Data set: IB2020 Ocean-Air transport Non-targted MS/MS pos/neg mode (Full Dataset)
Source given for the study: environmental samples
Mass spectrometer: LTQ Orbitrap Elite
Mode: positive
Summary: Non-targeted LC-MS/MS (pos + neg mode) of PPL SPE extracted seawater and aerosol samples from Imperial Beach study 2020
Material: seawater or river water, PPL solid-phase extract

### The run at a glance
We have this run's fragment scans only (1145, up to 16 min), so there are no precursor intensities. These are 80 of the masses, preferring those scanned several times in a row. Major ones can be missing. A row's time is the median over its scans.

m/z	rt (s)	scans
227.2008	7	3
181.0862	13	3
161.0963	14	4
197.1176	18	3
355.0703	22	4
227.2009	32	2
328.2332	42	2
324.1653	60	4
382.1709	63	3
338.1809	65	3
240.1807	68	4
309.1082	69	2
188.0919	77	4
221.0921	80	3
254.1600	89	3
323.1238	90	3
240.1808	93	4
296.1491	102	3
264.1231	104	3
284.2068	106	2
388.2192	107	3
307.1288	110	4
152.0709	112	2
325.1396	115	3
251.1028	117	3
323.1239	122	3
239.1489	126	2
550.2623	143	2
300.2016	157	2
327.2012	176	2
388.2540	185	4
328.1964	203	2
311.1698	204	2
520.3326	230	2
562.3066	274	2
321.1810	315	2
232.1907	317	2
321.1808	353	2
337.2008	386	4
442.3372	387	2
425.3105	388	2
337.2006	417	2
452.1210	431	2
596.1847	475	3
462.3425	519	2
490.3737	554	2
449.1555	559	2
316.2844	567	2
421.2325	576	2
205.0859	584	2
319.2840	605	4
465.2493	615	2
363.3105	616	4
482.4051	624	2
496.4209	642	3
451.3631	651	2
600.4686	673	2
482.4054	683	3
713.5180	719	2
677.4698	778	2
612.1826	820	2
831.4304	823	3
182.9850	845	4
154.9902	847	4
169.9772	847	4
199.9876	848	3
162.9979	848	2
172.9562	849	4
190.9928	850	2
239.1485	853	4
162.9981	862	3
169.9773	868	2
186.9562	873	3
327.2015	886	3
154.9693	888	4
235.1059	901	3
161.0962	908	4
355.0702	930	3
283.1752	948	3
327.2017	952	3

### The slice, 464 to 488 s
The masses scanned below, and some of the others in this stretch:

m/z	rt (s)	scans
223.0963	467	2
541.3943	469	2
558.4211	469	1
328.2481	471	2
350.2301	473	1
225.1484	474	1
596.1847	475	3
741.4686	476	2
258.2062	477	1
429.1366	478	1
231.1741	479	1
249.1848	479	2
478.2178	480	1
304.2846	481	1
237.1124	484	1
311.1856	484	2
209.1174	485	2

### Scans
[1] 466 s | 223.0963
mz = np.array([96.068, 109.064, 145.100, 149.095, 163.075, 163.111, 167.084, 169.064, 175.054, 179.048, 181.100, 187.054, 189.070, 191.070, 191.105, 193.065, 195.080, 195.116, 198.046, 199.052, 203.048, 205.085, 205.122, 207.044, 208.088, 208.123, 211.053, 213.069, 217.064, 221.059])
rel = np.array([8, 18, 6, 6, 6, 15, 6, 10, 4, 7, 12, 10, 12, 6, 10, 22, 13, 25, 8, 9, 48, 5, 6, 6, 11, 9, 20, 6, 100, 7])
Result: Ion formula C12H15O4+; adduct and structure open. A better scan would help confirm this.

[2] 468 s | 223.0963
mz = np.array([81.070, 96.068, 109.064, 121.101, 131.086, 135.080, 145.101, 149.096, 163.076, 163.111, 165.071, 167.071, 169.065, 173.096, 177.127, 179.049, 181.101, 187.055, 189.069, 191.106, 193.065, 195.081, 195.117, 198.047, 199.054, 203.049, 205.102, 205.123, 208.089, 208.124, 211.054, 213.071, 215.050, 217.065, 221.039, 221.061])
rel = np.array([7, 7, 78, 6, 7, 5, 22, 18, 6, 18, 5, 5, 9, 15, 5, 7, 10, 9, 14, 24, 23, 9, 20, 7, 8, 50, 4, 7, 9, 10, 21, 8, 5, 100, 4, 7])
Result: Ion formula C12H15O4+; adduct and structure open. A better scan would help confirm this.

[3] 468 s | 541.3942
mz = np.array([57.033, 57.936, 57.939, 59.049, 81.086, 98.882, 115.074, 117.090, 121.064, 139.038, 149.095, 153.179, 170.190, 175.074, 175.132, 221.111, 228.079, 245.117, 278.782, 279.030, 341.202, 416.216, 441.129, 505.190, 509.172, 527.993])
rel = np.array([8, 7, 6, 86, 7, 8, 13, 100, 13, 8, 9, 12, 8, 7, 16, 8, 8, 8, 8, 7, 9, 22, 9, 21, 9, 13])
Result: Likely PPG (9), CC(O)COC(C)COC(C)COC(C)COC(C)COC(C)COC(C)COC(C)COC(C)CO or a close isomer (C27H56O10, [M+H]+).
Chance of each structure for C27H56O10 [M+H]+:
PPG (9), CC(O)COC(C)COC(C)COC(C)COC(C)COC(C)COC(C)COC(C)COC(C)CO 0.44
something else 0.56
Annotated peaks:
245.117: C15H17O3+
175.132: C9H19O3+
175.074: C11H11O2+
149.095: C10H13O+
139.038: C7H7O3+
121.064: C8H9O+
117.090: C6H13O2+
115.074: C6H11O2+
59.049: C3H7O+
57.033: C3H5O+

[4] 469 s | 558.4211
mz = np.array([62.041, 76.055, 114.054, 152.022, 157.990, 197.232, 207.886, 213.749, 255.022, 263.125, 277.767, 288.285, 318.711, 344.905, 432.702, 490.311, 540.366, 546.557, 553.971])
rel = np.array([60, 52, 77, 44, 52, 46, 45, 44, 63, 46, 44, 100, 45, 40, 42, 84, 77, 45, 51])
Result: Ion formula C27H60NO10+; adduct and structure open. A better scan would help confirm this.

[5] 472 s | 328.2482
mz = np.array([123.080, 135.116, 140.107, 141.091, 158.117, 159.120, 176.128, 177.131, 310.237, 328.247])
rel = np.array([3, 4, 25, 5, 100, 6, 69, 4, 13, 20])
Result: C18H33NO4, [M+H]+, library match (level 2). SMILES O=C1CCCCCCCC(C)OC(=O)CC(O)C(CC(C)C)N1.
Annotated peaks:
328.247: C18H34NO4+ precursor
310.237: C18H32NO3+ (loss of H2O)
176.128: C8H18NO3+ (loss of C10H16O)
158.117: C8H16NO2+ (loss of C10H18O2)
140.107: C8H14NO+ (loss of C10H20O3)
135.116: C10H15+ (loss of C8H19NO4)
123.080: C8H11O+

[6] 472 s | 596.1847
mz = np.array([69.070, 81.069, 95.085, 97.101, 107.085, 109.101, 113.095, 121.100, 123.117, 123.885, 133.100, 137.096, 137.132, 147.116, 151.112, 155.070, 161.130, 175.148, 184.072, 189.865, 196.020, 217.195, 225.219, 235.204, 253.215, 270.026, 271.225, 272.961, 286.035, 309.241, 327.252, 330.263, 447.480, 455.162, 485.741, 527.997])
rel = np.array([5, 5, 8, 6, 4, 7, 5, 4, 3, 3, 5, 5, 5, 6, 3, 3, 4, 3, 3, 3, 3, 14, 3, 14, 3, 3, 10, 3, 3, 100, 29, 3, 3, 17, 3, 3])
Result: Low-mass fragments fit 137.096 C9H13O+, 133.100 C10H13+, 109.101 C8H13+, 97.101 C7H13+, 95.085 C7H11+, 81.069 C6H9+.

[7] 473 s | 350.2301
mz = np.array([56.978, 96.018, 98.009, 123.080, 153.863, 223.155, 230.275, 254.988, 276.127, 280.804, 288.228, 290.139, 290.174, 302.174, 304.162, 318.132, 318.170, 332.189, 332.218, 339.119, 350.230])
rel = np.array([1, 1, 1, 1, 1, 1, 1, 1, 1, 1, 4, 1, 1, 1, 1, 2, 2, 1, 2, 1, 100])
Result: Elutes with scan 5, and together they fit one molecule, C18H33NO4, as [M+H]+ there and [M+Na]+ here. So this ion is probably C18H33NNaO4+.

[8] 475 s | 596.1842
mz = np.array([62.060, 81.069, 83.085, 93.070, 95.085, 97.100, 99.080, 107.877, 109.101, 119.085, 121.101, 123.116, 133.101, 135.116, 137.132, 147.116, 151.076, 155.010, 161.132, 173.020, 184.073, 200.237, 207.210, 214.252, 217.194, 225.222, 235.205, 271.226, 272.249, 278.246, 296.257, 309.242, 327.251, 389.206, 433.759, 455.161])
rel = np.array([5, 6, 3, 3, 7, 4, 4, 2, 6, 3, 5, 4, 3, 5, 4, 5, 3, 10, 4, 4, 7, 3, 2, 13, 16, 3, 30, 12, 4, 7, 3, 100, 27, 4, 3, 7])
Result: Low-mass fragments fit 121.101 C9H13+, 109.101 C8H13+, 95.085 C7H11+, 81.069 C6H9+.

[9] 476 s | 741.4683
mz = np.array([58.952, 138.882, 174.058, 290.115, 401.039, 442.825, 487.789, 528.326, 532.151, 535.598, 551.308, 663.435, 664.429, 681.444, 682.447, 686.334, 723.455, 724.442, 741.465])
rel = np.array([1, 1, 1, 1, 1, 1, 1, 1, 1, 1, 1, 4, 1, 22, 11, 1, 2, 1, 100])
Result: Tentative composition C45H66NaO7+. A better scan would help confirm this.

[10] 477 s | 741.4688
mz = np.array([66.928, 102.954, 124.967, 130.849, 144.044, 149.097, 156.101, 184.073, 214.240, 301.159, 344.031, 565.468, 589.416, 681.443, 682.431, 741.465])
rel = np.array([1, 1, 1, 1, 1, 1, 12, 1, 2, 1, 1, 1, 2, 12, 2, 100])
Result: Tentative composition C45H66NaO7+. A better scan would help confirm this.

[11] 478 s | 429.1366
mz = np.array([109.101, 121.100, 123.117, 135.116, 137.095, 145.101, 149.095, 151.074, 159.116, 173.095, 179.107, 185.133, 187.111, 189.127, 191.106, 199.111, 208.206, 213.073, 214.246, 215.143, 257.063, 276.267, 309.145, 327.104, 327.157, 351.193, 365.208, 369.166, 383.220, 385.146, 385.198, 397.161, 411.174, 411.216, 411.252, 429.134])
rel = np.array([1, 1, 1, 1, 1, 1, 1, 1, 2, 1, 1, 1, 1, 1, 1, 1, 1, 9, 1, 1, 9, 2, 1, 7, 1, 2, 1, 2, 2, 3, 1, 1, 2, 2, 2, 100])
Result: Tentative composition C17H26NaO11+.
Annotated peaks:
429.134: C17H26NaO11+ precursor
385.146: C16H26NaO9+ (loss of CO2)
327.104: C13H20NaO8+ (loss of C4H6O3)
257.063: C9H14NaO7+ (loss of C8H12O4)
215.143: C15H19O+
213.073: C8H14NaO5+
199.111: C14H15O+
191.106: C12H15O2+
189.127: C13H17O+
187.111: C13H15O+
179.107: C11H15O2+
173.095: C12H13O+
159.116: C12H15+
151.074: C9H11O2+
149.095: C10H13O+
145.101: C11H13+
137.095: C9H13O+
135.116: C10H15+
123.117: C9H15+
121.100: C9H13+
109.101: C8H13+

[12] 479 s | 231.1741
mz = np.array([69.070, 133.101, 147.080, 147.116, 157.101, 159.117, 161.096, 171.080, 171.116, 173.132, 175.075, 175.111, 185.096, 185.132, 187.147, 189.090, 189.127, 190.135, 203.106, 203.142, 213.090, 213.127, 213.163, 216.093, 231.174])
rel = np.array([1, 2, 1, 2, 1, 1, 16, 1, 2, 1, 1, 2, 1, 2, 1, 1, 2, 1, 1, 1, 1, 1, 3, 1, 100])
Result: Ion formula C16H23O+; adduct and structure open.
Annotated peaks:
231.174: C16H23O+ precursor
213.163: C16H21+ (loss of H2O)
203.142: C14H19O+ (loss of C2H4)
189.127: C13H17O+ (loss of C3H6)
185.132: C14H17+ (loss of C2H6O)
175.111: C12H15O+ (loss of C4H8)
173.132: C13H17+ (loss of C3H6O)
171.116: C13H15+ (loss of C3H8O)
161.096: C11H13O+ (loss of C5H10)
157.101: C12H13+ (loss of C4H10O)
147.116: C11H15+ (loss of C5H8O)
133.101: C10H13+ (loss of C6H10O)

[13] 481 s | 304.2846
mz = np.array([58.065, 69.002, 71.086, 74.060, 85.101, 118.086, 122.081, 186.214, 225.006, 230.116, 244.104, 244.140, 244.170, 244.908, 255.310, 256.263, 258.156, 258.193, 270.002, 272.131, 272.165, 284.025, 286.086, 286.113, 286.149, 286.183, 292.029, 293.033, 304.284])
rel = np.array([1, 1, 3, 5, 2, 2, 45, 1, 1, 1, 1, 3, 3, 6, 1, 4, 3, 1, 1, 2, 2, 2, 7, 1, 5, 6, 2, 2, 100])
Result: Ion formula C17H38NO3+; adduct and structure open.
Chance of each structure for C17H38NO3 [M]+:
CCCCCCCCCCCCC[N+](O)(CCO)CCO (in silico) 0.14
something else 0.86
Annotated peaks:
304.284: C17H38NO3+ precursor
256.263: C16H34NO+ (loss of CH4O2)
122.081: C4H12NO3+ (loss of C13H26)
118.086: C5H12NO2+ (loss of C12H26O)
85.101: C6H13+
74.060: C3H8NO+
71.086: C5H11+

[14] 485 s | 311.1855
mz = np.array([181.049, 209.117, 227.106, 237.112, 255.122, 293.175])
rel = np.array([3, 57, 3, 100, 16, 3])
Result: Ion C17H27O5+, likely [M+H]+ of C17H26O5; structure open.
Annotated peaks:
255.122: C13H19O5+ (loss of C4H8)
237.112: C13H17O4+ (loss of C4H10O)
209.117: C12H17O3+ (loss of C5H10O2)

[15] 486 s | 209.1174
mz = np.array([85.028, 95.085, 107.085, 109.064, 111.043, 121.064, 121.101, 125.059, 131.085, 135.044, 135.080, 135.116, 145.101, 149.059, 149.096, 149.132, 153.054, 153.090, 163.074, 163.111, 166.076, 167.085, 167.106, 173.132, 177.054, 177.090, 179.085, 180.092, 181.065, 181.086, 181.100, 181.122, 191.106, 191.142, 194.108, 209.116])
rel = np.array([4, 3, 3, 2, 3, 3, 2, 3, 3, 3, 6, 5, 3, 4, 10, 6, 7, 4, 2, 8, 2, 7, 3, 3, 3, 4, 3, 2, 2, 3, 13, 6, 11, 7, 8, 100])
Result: Ion C12H17O3+, likely [M+H]+ of C12H16O3; structure open.
Annotated peaks:
209.116: C12H17O3+ precursor
191.106: C12H15O2+ (loss of H2O)
181.122: C11H17O2+ (loss of CO)
181.086: C10H13O3+ (loss of C2H4)
177.090: C11H13O2+ (loss of CH4O)
167.106: C10H15O2+ (loss of C2H2O)
163.111: C11H15O+ (loss of CH2O2)
163.074: C10H11O2+ (loss of C2H6O)
153.090: C9H13O2+ (loss of C3H4O)
153.054: C8H9O3+ (loss of C4H8)
149.096: C10H13O+ (loss of C2H4O2)
149.059: C9H9O2+ (loss of C3H8O)
145.101: C11H13+ (loss of CH2O2 + H2O)
135.116: C10H15+ (loss of C2H2O3)
135.080: C9H11O+ (loss of C3H6O2)
135.044: C8H7O2+ (loss of C4H10O)
131.085: C10H11+ (loss of C2H6O3)
125.059: C7H9O2+ (loss of C5H8O)
121.101: C9H13+ (loss of C3H4O3)
121.064: C8H9O+ (loss of C4H8O2)
111.043: C6H7O2+ (loss of C6H10O)
109.064: C7H9O+ (loss of C5H8O2)
107.085: C8H11+ (loss of C4H6O3)
95.085: C7H11+ (loss of C5H6O3)
85.028: C4H5O2+ (loss of C8H12O)

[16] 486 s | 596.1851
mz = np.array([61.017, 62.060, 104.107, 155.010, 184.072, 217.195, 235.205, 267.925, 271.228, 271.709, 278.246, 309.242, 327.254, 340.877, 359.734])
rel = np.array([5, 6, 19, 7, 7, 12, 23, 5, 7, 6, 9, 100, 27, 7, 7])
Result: Low-mass fragments fit 104.107 C5H14NO+, 62.060 C2H8NO+. Often a marker: 104.107 (choline); isomers are possible.

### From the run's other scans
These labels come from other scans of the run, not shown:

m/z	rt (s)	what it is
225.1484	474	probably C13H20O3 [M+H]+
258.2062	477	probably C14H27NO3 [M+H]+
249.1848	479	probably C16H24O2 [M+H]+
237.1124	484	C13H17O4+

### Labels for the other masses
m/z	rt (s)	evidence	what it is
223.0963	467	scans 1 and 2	probably C12H15O4+
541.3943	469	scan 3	likely PPG (9) or an isomer, C27H56O10 [M+H]+, usually a lab contaminant
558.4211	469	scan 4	probably C27H60NO10+
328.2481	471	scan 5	putatively CC(C)CC1NC(=O)CCCCCCCC(C)OC(=O)CC1O, C18H33NO4 [M+H]+
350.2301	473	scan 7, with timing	probably [M+Na]+ of the molecule that gives 328.2481 (putatively CC(C)CC1NC(=O)CCCCCCCC(C)OC(=O)CC1O)
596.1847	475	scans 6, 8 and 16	unknown
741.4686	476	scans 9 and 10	tentatively C45H66NaO7+
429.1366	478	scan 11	tentatively C17H26NaO11+
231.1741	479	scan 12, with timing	probably [M+H-H2O]+ of the molecule that gives 249.1848 (C16H24O2)
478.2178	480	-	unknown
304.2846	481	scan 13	C17H38NO3+
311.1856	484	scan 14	probably C17H26O5 [M+H]+
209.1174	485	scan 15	probably C12H16O3 [M+H]+

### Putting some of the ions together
- At 471 s, 2 masses probably come from one molecule, putatively CC(C)CC1NC(=O)CCCCCCCC(C)OC(=O)CC1O (C18H33NO4): 328.2481 [M+H]+ and 350.2301 [M+Na]+.
- At 479 s, 2 masses probably come from one molecule, C16H24O2: 249.1848 [M+H]+ and 231.1741 [M+H-H2O]+.